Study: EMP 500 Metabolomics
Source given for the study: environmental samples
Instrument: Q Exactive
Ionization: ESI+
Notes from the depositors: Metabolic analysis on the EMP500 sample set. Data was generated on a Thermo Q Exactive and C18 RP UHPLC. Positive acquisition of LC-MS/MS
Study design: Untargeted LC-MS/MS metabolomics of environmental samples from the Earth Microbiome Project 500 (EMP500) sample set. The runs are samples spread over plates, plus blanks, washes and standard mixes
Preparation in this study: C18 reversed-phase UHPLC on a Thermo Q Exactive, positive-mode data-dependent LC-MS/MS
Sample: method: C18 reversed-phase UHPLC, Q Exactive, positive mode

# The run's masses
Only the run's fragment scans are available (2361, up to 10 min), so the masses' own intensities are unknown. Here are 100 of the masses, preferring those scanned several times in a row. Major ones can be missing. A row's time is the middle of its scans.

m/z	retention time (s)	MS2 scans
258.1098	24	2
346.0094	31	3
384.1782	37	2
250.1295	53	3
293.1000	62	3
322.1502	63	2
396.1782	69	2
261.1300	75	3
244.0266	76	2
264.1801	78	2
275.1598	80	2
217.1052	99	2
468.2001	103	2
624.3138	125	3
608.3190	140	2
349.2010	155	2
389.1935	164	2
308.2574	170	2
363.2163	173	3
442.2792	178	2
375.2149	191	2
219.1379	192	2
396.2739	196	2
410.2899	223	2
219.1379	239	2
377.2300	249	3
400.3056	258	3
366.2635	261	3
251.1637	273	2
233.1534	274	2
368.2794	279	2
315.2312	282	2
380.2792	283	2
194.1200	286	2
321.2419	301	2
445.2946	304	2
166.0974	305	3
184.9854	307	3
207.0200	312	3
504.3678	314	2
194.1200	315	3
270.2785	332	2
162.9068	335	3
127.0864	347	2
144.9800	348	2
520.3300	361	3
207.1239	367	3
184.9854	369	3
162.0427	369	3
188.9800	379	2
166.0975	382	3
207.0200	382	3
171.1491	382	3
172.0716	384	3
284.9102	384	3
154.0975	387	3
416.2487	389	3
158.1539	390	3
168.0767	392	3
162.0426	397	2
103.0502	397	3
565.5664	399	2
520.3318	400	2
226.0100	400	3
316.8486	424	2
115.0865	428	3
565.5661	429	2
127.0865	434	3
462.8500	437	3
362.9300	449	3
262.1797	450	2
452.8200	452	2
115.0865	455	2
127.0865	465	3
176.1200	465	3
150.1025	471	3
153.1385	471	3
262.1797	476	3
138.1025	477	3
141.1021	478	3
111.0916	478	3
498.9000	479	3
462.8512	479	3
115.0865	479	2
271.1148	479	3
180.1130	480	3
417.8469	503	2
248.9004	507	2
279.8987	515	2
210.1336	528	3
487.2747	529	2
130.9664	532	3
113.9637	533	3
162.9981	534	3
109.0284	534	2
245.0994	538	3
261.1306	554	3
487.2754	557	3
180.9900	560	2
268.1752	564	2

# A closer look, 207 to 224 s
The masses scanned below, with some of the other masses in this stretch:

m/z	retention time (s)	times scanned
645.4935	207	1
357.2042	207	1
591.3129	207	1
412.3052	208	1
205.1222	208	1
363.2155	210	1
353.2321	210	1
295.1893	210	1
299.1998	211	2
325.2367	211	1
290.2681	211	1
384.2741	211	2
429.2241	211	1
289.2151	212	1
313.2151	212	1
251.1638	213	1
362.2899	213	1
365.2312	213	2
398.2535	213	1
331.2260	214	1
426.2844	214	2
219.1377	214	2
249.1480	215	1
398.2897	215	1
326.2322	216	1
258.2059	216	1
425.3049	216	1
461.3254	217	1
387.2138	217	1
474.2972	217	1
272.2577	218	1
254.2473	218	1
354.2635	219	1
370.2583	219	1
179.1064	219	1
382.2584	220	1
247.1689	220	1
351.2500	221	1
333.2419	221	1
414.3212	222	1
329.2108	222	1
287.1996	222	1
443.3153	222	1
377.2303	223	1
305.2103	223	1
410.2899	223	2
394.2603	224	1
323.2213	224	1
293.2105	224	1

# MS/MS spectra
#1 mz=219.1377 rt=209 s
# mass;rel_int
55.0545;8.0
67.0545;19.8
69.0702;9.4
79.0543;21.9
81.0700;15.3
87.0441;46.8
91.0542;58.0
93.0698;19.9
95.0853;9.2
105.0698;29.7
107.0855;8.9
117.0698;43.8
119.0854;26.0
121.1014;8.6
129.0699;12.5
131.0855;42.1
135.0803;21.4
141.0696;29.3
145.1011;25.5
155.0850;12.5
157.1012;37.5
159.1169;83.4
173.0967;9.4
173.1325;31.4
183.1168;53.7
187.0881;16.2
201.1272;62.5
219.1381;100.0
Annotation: Composition C14H19O2+; not identified further.
Peak assignments: 55.0545 C4H7+; 67.0545 C5H7+; 69.0702 C5H9+; 79.0543 C6H7+; 81.0700 C6H9+; 87.0441 C4H7O2+; 91.0542 C7H7+; 93.0698 C7H9+; 95.0853 C7H11+; 105.0698 C8H9+; 107.0855 C8H11+; 117.0698 C9H9+; 119.0854 C9H11+; 121.1014 C9H13+ loss of C5H6O2; 129.0699 C10H9+ loss of C4H10O2; 131.0855 C10H11+ loss of C4H8O2; 135.0803 C9H11O+ loss of C5H8O; 141.0696 C11H9+; 145.1011 C11H13+ loss of C3H6O2; 155.0850 C12H11+; 157.1012 C12H13+ loss of C2H6O2; 159.1169 C12H15+ loss of C2H4O2; 173.0967 C12H13O+ loss of C2H6O; 173.1325 C13H17+ loss of CH2O2; 183.1168 C14H15+ loss of 2 H2O; 201.1272 C14H17O+ loss of H2O; 219.1381 C14H19O2+ (precursor)

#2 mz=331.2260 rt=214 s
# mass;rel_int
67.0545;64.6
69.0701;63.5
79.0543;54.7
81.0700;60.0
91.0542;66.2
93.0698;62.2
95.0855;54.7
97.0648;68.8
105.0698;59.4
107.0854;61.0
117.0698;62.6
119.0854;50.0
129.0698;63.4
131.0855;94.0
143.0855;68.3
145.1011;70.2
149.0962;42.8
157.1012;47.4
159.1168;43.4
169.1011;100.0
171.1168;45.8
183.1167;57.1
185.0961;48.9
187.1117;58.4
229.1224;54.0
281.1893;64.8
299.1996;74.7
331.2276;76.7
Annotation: Composition C21H31O3+; not identified further.
Peak assignments: 67.0545 C5H7+; 69.0701 C5H9+; 79.0543 C6H7+; 81.0700 C6H9+; 91.0542 C7H7+; 93.0698 C7H9+; 95.0855 C7H11+; 97.0648 C6H9O+; 105.0698 C8H9+; 107.0854 C8H11+; 117.0698 C9H9+; 119.0854 C9H11+; 129.0698 C10H9+; 131.0855 C10H11+; 143.0855 C11H11+; 145.1011 C11H13+; 149.0962 C10H13O+; 157.1012 C12H13+; 159.1168 C12H15+; 169.1011 C13H13+; 171.1168 C13H15+; 183.1167 C14H15+; 185.0961 C13H13O+; 187.1117 C13H15O+; 229.1224 C15H17O2+; 281.1893 C20H25O+; 299.1996 C20H27O2+ loss of CH4O; 331.2276 C21H31O3+ (precursor)

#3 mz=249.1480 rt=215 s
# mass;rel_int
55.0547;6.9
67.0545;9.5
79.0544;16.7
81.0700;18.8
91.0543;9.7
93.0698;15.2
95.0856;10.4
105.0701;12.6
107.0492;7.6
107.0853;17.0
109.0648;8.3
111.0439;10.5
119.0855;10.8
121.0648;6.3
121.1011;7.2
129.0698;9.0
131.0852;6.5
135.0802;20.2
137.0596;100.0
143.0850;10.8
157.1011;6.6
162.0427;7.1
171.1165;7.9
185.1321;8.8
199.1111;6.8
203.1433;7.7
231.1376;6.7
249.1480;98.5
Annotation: Ion C15H21O3+, likely [M+H]+ of C15H20O3; structure open.
Peak assignments: 55.0547 C4H7+; 67.0545 C5H7+; 79.0544 C6H7+; 81.0700 C6H9+; 91.0543 C7H7+; 93.0698 C7H9+; 95.0856 C7H11+; 105.0701 C8H9+; 107.0492 C7H7O+; 107.0853 C8H11+; 109.0648 C7H9O+; 111.0439 C6H7O2+; 119.0855 C9H11+; 121.0648 C8H9O+; 121.1011 C9H13+; 129.0698 C10H9+; 131.0852 C10H11+; 135.0802 C9H11O+; 137.0596 C8H9O2+; 143.0850 C11H11+; 157.1011 C12H13+ loss of C3H8O3; 171.1165 C13H15+ loss of C2H6O3; 185.1321 C14H17+ loss of CH2O2 + H2O; 199.1111 C14H15O+; 203.1433 C14H19O+ loss of CH2O2; 231.1376 C15H19O2+ loss of H2O; 249.1480 C15H21O3+ (precursor)

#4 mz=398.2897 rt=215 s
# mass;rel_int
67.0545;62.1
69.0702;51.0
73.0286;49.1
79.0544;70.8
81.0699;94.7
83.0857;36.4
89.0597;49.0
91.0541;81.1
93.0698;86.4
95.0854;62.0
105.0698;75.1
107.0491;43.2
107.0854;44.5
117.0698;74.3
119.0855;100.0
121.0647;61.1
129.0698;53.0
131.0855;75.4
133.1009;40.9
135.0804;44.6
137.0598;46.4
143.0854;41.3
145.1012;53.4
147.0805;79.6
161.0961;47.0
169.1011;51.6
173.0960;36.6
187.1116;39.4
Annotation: Ion C22H40NO5+, likely [M+NH4]+ of C22H36O5; structure open.
Peak assignments: 67.0545 C5H7+; 69.0702 C5H9+; 73.0286 C3H5O2+; 79.0544 C6H7+; 81.0699 C6H9+; 83.0857 C6H11+; 91.0541 C7H7+; 93.0698 C7H9+; 95.0854 C7H11+; 105.0698 C8H9+; 107.0491 C7H7O+; 107.0854 C8H11+; 117.0698 C9H9+; 119.0855 C9H11+; 121.0647 C8H9O+; 129.0698 C10H9+; 131.0855 C10H11+; 133.1009 C10H13+; 135.0804 C9H11O+; 137.0598 C8H9O2+; 143.0854 C11H11+; 145.1012 C11H13+; 147.0805 C10H11O+; 161.0961 C11H13O+; 169.1011 C13H13+; 173.0960 C12H13O+; 187.1116 C13H15O+

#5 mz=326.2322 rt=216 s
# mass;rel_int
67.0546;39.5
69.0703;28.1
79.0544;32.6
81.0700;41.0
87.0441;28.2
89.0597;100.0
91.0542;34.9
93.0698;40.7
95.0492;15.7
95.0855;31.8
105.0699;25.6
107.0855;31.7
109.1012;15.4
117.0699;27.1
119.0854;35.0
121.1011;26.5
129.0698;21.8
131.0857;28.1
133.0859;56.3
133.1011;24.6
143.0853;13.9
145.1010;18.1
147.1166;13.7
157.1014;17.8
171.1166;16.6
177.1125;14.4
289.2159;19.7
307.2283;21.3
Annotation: Ion C18H32NO4+, likely [M+NH4]+ of C18H28O4; structure open.
Peak assignments: 67.0546 C5H7+; 69.0703 C5H9+; 79.0544 C6H7+; 81.0700 C6H9+; 87.0441 C4H7O2+; 91.0542 C7H7+; 93.0698 C7H9+; 95.0492 C6H7O+; 95.0855 C7H11+; 105.0699 C8H9+; 107.0855 C8H11+; 109.1012 C8H13+; 117.0699 C9H9+; 119.0854 C9H11+; 121.1011 C9H13+; 129.0698 C10H9+; 131.0857 C10H11+; 133.1011 C10H13+; 143.0853 C11H11+; 145.1010 C11H13+; 147.1166 C11H15+; 157.1014 C12H13+; 171.1166 C13H15+

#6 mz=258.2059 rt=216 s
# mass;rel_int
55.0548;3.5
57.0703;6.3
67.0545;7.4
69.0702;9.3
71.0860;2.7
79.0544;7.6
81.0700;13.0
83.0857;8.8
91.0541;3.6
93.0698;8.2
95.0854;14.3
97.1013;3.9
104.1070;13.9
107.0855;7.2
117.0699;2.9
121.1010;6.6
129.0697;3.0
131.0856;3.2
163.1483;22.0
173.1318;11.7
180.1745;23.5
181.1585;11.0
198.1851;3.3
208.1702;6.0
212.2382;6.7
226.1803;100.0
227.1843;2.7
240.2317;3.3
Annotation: Ion C14H28NO3+, likely [M+H]+ of C14H27NO3; structure open. Class: Fatty Acyls.
Structure candidates for C14H27NO3 [M+H]+, most likely first: 0.09 COC(=O)CCCCCCCCCCCC(N)=O (in silico); 0.03 14-amino-14-oxotetradecanoic acid, NC(=O)CCCCCCCCCCCCC(=O)O (in silico); 0.88 other
Peak assignments: 57.0703 C4H9+; 67.0545 C5H7+; 69.0702 C5H9+; 79.0544 C6H7+; 81.0700 C6H9+; 83.0857 C6H11+; 93.0698 C7H9+; 95.0854 C7H11+; 104.1070 C5H14NO+; 107.0855 C8H11+; 121.1010 C9H13+; 163.1483 C12H19+; 173.1318 C13H17+; 180.1745 C12H22N+ loss of C2H6O3; 181.1585 C12H21O+ loss of C2H7NO2; 208.1702 C13H22NO+; 226.1803 C13H24NO2+ loss of CH4O

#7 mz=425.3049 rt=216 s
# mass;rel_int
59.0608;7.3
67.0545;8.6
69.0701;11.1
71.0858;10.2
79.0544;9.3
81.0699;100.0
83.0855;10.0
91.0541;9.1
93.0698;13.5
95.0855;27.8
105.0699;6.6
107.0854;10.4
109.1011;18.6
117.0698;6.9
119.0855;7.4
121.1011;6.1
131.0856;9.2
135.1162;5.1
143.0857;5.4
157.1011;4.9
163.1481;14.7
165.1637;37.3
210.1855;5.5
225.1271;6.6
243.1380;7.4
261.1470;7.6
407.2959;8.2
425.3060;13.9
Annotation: Composition C28H41O3+; not identified further.
Peak assignments: 67.0545 C5H7+; 69.0701 C5H9+; 71.0858 C5H11+; 79.0544 C6H7+; 81.0699 C6H9+; 83.0855 C6H11+; 91.0541 C7H7+; 93.0698 C7H9+; 95.0855 C7H11+; 105.0699 C8H9+; 107.0854 C8H11+; 109.1011 C8H13+; 117.0698 C9H9+; 119.0855 C9H11+; 121.1011 C9H13+; 131.0856 C10H11+; 135.1162 C10H15+; 143.0857 C11H11+; 157.1011 C12H13+; 163.1481 C12H19+; 165.1637 C12H21+; 225.1271 C16H17O+; 243.1380 C16H19O2+; 261.1470 C16H21O3+; 407.2959 C28H39O2+ loss of H2O; 425.3060 C28H41O3+ (precursor)

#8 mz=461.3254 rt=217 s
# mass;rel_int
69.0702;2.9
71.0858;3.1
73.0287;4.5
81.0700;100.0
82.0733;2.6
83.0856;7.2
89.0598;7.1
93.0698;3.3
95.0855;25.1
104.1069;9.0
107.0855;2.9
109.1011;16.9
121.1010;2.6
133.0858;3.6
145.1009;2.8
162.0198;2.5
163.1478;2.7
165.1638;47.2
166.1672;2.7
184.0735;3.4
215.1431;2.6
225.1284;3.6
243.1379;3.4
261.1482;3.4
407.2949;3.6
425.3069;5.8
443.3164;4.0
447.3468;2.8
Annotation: Composition C28H45O5+; not identified further.
Peak assignments: 73.0287 C3H5O2+; 81.0700 C6H9+; 83.0856 C6H11+; 95.0855 C7H11+; 109.1011 C8H13+; 165.1638 C12H21+; 425.3069 C28H41O3+ loss of 2 H2O; 443.3164 C28H43O4+ loss of H2O

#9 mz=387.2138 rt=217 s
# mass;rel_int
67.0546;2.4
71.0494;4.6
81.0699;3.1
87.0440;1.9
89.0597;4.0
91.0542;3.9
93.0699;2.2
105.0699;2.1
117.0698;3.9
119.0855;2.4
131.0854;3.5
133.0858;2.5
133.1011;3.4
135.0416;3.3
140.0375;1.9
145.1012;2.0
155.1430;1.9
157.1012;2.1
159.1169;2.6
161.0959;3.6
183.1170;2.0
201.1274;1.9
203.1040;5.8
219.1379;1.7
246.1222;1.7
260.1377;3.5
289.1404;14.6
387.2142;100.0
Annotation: Composition C21H32NaO5+; not identified further.
Peak assignments: 67.0546 C5H7+; 71.0494 C4H7O+; 81.0699 C6H9+; 87.0440 C4H7O2+; 91.0542 C7H7+; 93.0699 C7H9+; 105.0699 C8H9+; 117.0698 C9H9+; 119.0855 C9H11+; 131.0854 C10H11+; 133.1011 C10H13+; 135.0416 C6H8NaO2+; 145.1012 C11H13+; 155.1430 C10H19O+; 157.1012 C12H13+; 159.1169 C12H15+; 161.0959 C11H13O+; 183.1170 C14H15+; 201.1274 C14H17O+; 203.1040 C11H16NaO2+; 219.1379 C14H19O2+; 246.1222 C13H19NaO3+•; 260.1377 C14H21NaO3+•; 289.1404 C15H22NaO4+ loss of C6H10O; 387.2142 C21H32NaO5+ (precursor)

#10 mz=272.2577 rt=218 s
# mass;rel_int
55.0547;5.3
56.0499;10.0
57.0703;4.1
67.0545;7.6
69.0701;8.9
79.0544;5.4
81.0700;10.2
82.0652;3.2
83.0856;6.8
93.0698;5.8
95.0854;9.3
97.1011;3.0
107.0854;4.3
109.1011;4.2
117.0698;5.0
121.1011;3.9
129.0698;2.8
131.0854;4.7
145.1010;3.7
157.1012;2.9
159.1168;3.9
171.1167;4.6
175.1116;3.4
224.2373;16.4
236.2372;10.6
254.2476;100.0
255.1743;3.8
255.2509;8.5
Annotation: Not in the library, but it fragments like SPB 17:1;O2 offset by -14.0157 = -CH2. Formula C16H33NO2, [M+H]+. Probably one CH2 fewer (demethylated form or lower homolog); the site is not known. The scaffold is a hypothesis.
Peak assignments: 55.0547 C4H7+; 56.0499 C3H6N+; 57.0703 C4H9+; 67.0545 C5H7+; 69.0701 C5H9+; 79.0544 C6H7+; 81.0700 C6H9+; 82.0652 C5H8N+; 83.0856 C6H11+; 93.0698 C7H9+; 95.0854 C7H11+; 97.1011 C7H13+; 107.0854 C8H11+; 109.1011 C8H13+; 121.1011 C9H13+; 224.2373 C15H30N+ loss of CH4O2; 236.2372 C16H30N+ loss of 2 H2O; 254.2476 C16H32NO+ loss of H2O

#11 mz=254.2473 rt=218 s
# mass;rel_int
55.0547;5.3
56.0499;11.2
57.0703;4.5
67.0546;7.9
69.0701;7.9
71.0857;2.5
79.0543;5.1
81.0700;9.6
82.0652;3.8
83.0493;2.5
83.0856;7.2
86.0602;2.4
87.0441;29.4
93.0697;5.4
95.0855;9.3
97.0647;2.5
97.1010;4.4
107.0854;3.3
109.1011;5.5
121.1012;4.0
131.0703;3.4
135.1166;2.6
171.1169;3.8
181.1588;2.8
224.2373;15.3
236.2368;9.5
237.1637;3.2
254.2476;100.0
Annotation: Comes out with scan 10, and together they fit one molecule, C16H33NO2, as [M+H]+ there and [M+H-H2O]+ here. The ion is then C16H32NO+.
Peak assignments: 55.0547 C4H7+; 56.0499 C3H6N+; 57.0703 C4H9+; 67.0546 C5H7+; 69.0701 C5H9+; 71.0857 C5H11+; 79.0543 C6H7+; 81.0700 C6H9+; 82.0652 C5H8N+; 83.0493 C5H7O+; 83.0856 C6H11+; 86.0602 C4H8NO+; 93.0697 C7H9+; 95.0855 C7H11+; 97.0647 C6H9O+; 97.1010 C7H13+; 107.0854 C8H11+; 109.1011 C8H13+; 121.1012 C9H13+; 135.1166 C10H15+; 181.1588 C12H21O+ loss of C4H11N; 224.2373 C15H30N+ loss of CH2O; 236.2368 C16H30N+ loss of H2O; 254.2476 C16H32NO+ (precursor)

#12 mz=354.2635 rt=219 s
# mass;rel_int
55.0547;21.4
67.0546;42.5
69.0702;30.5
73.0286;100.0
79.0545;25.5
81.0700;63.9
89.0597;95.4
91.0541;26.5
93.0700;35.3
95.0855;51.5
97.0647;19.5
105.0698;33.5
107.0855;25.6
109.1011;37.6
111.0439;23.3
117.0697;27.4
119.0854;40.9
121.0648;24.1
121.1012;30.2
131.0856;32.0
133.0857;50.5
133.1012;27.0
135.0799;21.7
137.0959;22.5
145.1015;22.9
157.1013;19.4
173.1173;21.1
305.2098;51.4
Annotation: Composition C20H36NO4+; not identified further.
Peak assignments: 55.0547 C4H7+; 67.0546 C5H7+; 69.0702 C5H9+; 73.0286 C3H5O2+; 79.0545 C6H7+; 81.0700 C6H9+; 91.0541 C7H7+; 93.0700 C7H9+; 95.0855 C7H11+; 97.0647 C6H9O+; 105.0698 C8H9+; 107.0855 C8H11+; 109.1011 C8H13+; 111.0439 C6H7O2+; 117.0697 C9H9+; 119.0854 C9H11+; 121.0648 C8H9O+; 121.1012 C9H13+; 131.0856 C10H11+; 133.1012 C10H13+; 135.0799 C9H11O+; 137.0959 C9H13O+; 145.1015 C11H13+; 157.1013 C12H13+; 173.1173 C9H17O3+; 305.2098 C19H29O3+

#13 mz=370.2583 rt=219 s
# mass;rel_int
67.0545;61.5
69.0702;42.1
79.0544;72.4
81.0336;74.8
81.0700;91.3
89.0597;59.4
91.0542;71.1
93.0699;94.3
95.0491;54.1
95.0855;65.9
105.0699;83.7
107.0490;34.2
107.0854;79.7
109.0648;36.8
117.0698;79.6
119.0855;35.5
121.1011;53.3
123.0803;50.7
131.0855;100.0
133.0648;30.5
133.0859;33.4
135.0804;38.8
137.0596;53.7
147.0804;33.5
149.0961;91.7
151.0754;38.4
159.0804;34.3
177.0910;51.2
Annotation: Ion C20H36NO5+, likely [M+NH4]+ of C20H32O5; structure open.
Structure candidates for C20H32O5 [M+NH4]+, most likely first: 0.11 PGI2, CCCCCC(O)C=CC1C(O)CC2OC(=CCCCC(=O)O)CC21; 0.07 Thromboxane A2, CCCCCC(O)C=CC1OC2CC(O2)C1CC=CCCCC(=O)O; 0.82 other
Peak assignments: 67.0545 C5H7+; 69.0702 C5H9+; 79.0544 C6H7+; 81.0336 C5H5O+; 81.0700 C6H9+; 91.0542 C7H7+; 93.0699 C7H9+; 95.0491 C6H7O+; 95.0855 C7H11+; 105.0699 C8H9+; 107.0490 C7H7O+; 107.0854 C8H11+; 109.0648 C7H9O+; 117.0698 C9H9+; 119.0855 C9H11+; 121.1011 C9H13+; 123.0803 C8H11O+; 131.0855 C10H11+; 133.0648 C9H9O+; 135.0804 C9H11O+; 137.0596 C8H9O2+; 147.0804 C10H11O+; 149.0961 C10H13O+; 151.0754 C9H11O2+; 159.0804 C11H11O+; 177.0910 C11H13O2+

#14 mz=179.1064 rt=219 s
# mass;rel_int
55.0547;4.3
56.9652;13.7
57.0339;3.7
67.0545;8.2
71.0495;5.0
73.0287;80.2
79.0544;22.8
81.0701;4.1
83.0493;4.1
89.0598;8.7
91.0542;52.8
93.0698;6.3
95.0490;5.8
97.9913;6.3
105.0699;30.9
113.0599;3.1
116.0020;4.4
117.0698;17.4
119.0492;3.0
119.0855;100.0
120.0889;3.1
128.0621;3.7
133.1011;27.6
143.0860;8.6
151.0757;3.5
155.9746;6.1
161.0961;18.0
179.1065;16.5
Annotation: Composition C11H15O2+; not identified further.
Peak assignments: 55.0547 C4H7+; 67.0545 C5H7+; 71.0495 C4H7O+; 73.0287 C3H5O2+; 79.0544 C6H7+; 81.0701 C6H9+ loss of C5H6O2; 83.0493 C5H7O+ loss of C6H8O; 91.0542 C7H7+ loss of C4H8O2; 93.0698 C7H9+ loss of C4H6O2; 95.0490 C6H7O+ loss of C5H8O; 105.0699 C8H9+ loss of C3H6O2; 117.0698 C9H9+ loss of C2H6O2; 119.0855 C9H11+ loss of C2H4O2; 133.1011 C10H13+ loss of CH2O2; 143.0860 C11H11+ loss of 2 H2O; 161.0961 C11H13O+ loss of H2O; 179.1065 C11H15O2+ (precursor)

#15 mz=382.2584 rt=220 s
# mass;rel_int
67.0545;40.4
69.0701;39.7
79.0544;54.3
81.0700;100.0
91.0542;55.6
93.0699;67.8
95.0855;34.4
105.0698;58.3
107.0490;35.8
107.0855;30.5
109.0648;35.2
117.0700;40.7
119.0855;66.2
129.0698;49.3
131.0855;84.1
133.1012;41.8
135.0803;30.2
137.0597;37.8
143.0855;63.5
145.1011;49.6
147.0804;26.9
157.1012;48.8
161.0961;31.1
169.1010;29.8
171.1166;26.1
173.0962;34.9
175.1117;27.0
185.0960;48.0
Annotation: Ion C21H36NO5+, likely [M+NH4]+ of C21H32O5; structure open.
Peak assignments: 67.0545 C5H7+; 69.0701 C5H9+; 79.0544 C6H7+; 81.0700 C6H9+; 91.0542 C7H7+; 93.0699 C7H9+; 95.0855 C7H11+; 105.0698 C8H9+; 107.0490 C7H7O+; 107.0855 C8H11+; 109.0648 C7H9O+; 117.0700 C9H9+; 119.0855 C9H11+; 129.0698 C10H9+; 131.0855 C10H11+; 133.1012 C10H13+; 135.0803 C9H11O+; 137.0597 C8H9O2+; 143.0855 C11H11+; 145.1011 C11H13+; 147.0804 C10H11O+; 157.1012 C12H13+; 161.0961 C11H13O+; 169.1010 C13H13+; 171.1166 C13H15+; 173.0962 C12H13O+; 175.1117 C12H15O+; 185.0960 C13H13O+

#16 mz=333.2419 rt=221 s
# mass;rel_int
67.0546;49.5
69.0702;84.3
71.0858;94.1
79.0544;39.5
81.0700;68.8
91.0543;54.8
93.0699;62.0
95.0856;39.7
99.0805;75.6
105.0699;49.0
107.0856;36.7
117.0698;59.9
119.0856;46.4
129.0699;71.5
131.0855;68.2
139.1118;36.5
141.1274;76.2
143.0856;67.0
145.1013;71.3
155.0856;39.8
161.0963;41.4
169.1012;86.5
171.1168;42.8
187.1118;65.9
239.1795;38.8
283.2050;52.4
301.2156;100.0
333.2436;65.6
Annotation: Composition C21H33O3+; not identified further.
Peak assignments: 67.0546 C5H7+; 69.0702 C5H9+; 71.0858 C5H11+; 79.0544 C6H7+; 81.0700 C6H9+; 91.0543 C7H7+; 93.0699 C7H9+; 95.0856 C7H11+; 99.0805 C6H11O+; 105.0699 C8H9+; 107.0856 C8H11+; 117.0698 C9H9+; 119.0856 C9H11+; 129.0699 C10H9+; 131.0855 C10H11+; 139.1118 C9H15O+; 141.1274 C9H17O+; 143.0856 C11H11+; 145.1013 C11H13+; 155.0856 C12H11+; 161.0963 C11H13O+; 169.1012 C13H13+; 171.1168 C13H15+; 187.1118 C13H15O+; 239.1795 C18H23+; 283.2050 C20H27O+; 301.2156 C20H29O2+ loss of CH4O; 333.2436 C21H33O3+ (precursor)

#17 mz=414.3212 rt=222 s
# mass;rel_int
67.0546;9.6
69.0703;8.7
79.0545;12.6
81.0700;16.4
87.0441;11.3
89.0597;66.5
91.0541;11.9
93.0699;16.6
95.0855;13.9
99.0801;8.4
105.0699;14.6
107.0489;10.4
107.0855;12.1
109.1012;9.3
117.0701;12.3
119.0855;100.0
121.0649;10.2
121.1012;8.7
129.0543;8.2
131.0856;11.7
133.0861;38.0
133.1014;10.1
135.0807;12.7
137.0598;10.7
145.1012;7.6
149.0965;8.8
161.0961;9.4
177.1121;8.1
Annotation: Composition C23H44NO5+; not identified further.
Peak assignments: 67.0546 C5H7+; 69.0703 C5H9+; 79.0545 C6H7+; 81.0700 C6H9+; 87.0441 C4H7O2+; 91.0541 C7H7+; 93.0699 C7H9+; 95.0855 C7H11+; 99.0801 C6H11O+; 105.0699 C8H9+; 107.0489 C7H7O+; 107.0855 C8H11+; 109.1012 C8H13+; 117.0701 C9H9+; 119.0855 C9H11+; 121.0649 C8H9O+; 121.1012 C9H13+; 129.0543 C6H9O3+; 131.0856 C10H11+; 133.1014 C10H13+; 135.0807 C9H11O+; 137.0598 C8H9O2+; 145.1012 C11H13+; 149.0965 C10H13O+; 161.0961 C11H13O+

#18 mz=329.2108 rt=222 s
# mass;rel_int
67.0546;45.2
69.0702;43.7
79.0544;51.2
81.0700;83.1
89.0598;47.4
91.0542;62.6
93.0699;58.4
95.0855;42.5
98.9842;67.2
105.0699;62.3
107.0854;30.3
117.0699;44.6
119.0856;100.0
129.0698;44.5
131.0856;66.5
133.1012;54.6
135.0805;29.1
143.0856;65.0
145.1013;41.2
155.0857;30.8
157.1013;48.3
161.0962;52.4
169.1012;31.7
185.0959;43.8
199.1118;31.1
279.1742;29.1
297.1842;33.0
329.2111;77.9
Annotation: Composition C21H29O3+; not identified further.
Peak assignments: 67.0546 C5H7+; 69.0702 C5H9+; 79.0544 C6H7+; 81.0700 C6H9+; 91.0542 C7H7+; 93.0699 C7H9+; 95.0855 C7H11+; 105.0699 C8H9+; 107.0854 C8H11+; 117.0699 C9H9+; 119.0856 C9H11+; 129.0698 C10H9+; 131.0856 C10H11+; 133.1012 C10H13+; 135.0805 C9H11O+; 143.0856 C11H11+; 145.1013 C11H13+; 155.0857 C12H11+; 157.1013 C12H13+; 161.0962 C11H13O+; 169.1012 C13H13+; 185.0959 C13H13O+; 199.1118 C14H15O+; 279.1742 C20H23O+; 297.1842 C20H25O2+ loss of CH4O; 329.2111 C21H29O3+ (precursor)

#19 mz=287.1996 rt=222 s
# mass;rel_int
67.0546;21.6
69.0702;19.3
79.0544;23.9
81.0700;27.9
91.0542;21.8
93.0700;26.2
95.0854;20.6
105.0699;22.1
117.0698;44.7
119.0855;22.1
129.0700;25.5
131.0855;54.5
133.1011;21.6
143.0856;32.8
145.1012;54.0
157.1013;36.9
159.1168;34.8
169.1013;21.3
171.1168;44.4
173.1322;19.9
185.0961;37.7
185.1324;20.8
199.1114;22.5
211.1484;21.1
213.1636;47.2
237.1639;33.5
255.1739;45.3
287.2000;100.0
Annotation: Composition C19H27O2+; not identified further.
Peak assignments: 67.0546 C5H7+; 69.0702 C5H9+; 79.0544 C6H7+; 81.0700 C6H9+; 91.0542 C7H7+; 93.0700 C7H9+; 95.0854 C7H11+; 105.0699 C8H9+; 117.0698 C9H9+; 119.0855 C9H11+; 129.0700 C10H9+; 131.0855 C10H11+; 133.1011 C10H13+; 143.0856 C11H11+; 145.1012 C11H13+; 157.1013 C12H13+; 159.1168 C12H15+; 169.1013 C13H13+; 171.1168 C13H15+; 173.1322 C13H17+; 185.0961 C13H13O+; 185.1324 C14H17+; 199.1114 C14H15O+ loss of C5H12O; 211.1484 C16H19+ loss of C3H8O2; 213.1636 C16H21+ loss of C3H6O2; 237.1639 C18H21+; 255.1739 C18H23O+ loss of CH4O; 287.2000 C19H27O2+ (precursor)

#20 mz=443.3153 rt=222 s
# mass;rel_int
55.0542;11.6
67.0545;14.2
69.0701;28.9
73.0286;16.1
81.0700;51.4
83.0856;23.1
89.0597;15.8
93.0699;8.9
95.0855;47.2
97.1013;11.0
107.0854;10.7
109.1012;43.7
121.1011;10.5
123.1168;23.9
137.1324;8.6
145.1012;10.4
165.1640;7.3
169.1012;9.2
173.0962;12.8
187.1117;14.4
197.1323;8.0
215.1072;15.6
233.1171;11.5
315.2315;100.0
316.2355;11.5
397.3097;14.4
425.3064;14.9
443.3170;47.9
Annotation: Composition C28H43O4+; not identified further.
Peak assignments: 55.0542 C4H7+; 67.0545 C5H7+; 69.0701 C5H9+; 73.0286 C3H5O2+; 81.0700 C6H9+; 83.0856 C6H11+; 93.0699 C7H9+; 95.0855 C7H11+; 97.1013 C7H13+; 107.0854 C8H11+; 109.1012 C8H13+; 121.1011 C9H13+; 123.1168 C9H15+; 137.1324 C10H17+; 145.1012 C11H13+; 165.1640 C12H21+; 169.1012 C13H13+; 173.0962 C12H13O+; 187.1117 C13H15O+; 197.1323 C15H17+; 215.1072 C14H15O2+; 233.1171 C14H17O3+; 315.2315 C21H31O2+; 397.3097 C27H41O2+ loss of CH2O2; 425.3064 C28H41O3+ loss of H2O; 443.3170 C28H43O4+ (precursor)

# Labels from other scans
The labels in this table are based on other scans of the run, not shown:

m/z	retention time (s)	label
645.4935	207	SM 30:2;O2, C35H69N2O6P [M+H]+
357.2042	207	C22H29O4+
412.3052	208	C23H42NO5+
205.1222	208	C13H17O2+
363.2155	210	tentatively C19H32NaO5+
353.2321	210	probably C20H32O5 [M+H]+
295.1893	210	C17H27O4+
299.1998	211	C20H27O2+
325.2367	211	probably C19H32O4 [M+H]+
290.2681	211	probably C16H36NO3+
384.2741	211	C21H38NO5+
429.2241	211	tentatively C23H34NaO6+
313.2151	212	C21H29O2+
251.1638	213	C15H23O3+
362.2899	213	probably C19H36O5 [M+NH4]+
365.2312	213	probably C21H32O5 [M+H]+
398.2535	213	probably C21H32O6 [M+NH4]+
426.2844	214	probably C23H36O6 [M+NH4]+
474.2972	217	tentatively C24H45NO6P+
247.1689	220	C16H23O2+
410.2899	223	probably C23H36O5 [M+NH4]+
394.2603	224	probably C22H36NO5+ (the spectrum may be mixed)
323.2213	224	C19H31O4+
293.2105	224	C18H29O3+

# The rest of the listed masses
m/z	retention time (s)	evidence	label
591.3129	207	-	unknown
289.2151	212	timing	probably [M+H-2H2O]+ of the molecule that gives 325.2367 (C19H32O4)
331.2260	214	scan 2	C21H31O3+
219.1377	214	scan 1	C14H19O2+
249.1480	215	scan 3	probably C15H20O3 [M+H]+
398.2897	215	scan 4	probably C22H36O5 [M+NH4]+
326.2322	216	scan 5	probably C18H28O4 [M+NH4]+
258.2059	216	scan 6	probably C14H27NO3 [M+H]+
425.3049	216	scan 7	C28H41O3+
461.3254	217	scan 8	C28H45O5+
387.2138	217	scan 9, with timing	probably [M+Na]+ of the molecule that gives 382.2584 (C21H32O5)
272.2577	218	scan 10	probably C16H33NO2 [M+H]+
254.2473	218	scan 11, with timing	probably [M+H-H2O]+ of the molecule that gives 272.2577 (C16H33NO2)
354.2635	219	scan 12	C20H36NO4+
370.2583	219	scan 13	probably C20H32O5 [M+NH4]+
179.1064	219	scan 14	C11H15O2+
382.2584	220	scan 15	probably C21H32O5 [M+NH4]+
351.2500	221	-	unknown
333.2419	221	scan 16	C21H33O3+
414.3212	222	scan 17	C23H44NO5+
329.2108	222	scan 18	C21H29O3+
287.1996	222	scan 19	C19H27O2+
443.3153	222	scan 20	C28H43O4+
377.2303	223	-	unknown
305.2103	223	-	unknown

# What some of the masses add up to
- At 211 s, 2 masses probably come from one molecule, C19H32O4: 325.2367 [M+H]+ and 289.2151 [M+H-2H2O]+.
- At 218 s, 2 masses probably come from one molecule, C16H33NO2: 272.2577 [M+H]+ and 254.2473 [M+H-H2O]+.
- At 220 s, 2 masses probably come from one molecule, C21H32O5: 382.2584 [M+NH4]+ and 387.2138 [M+Na]+.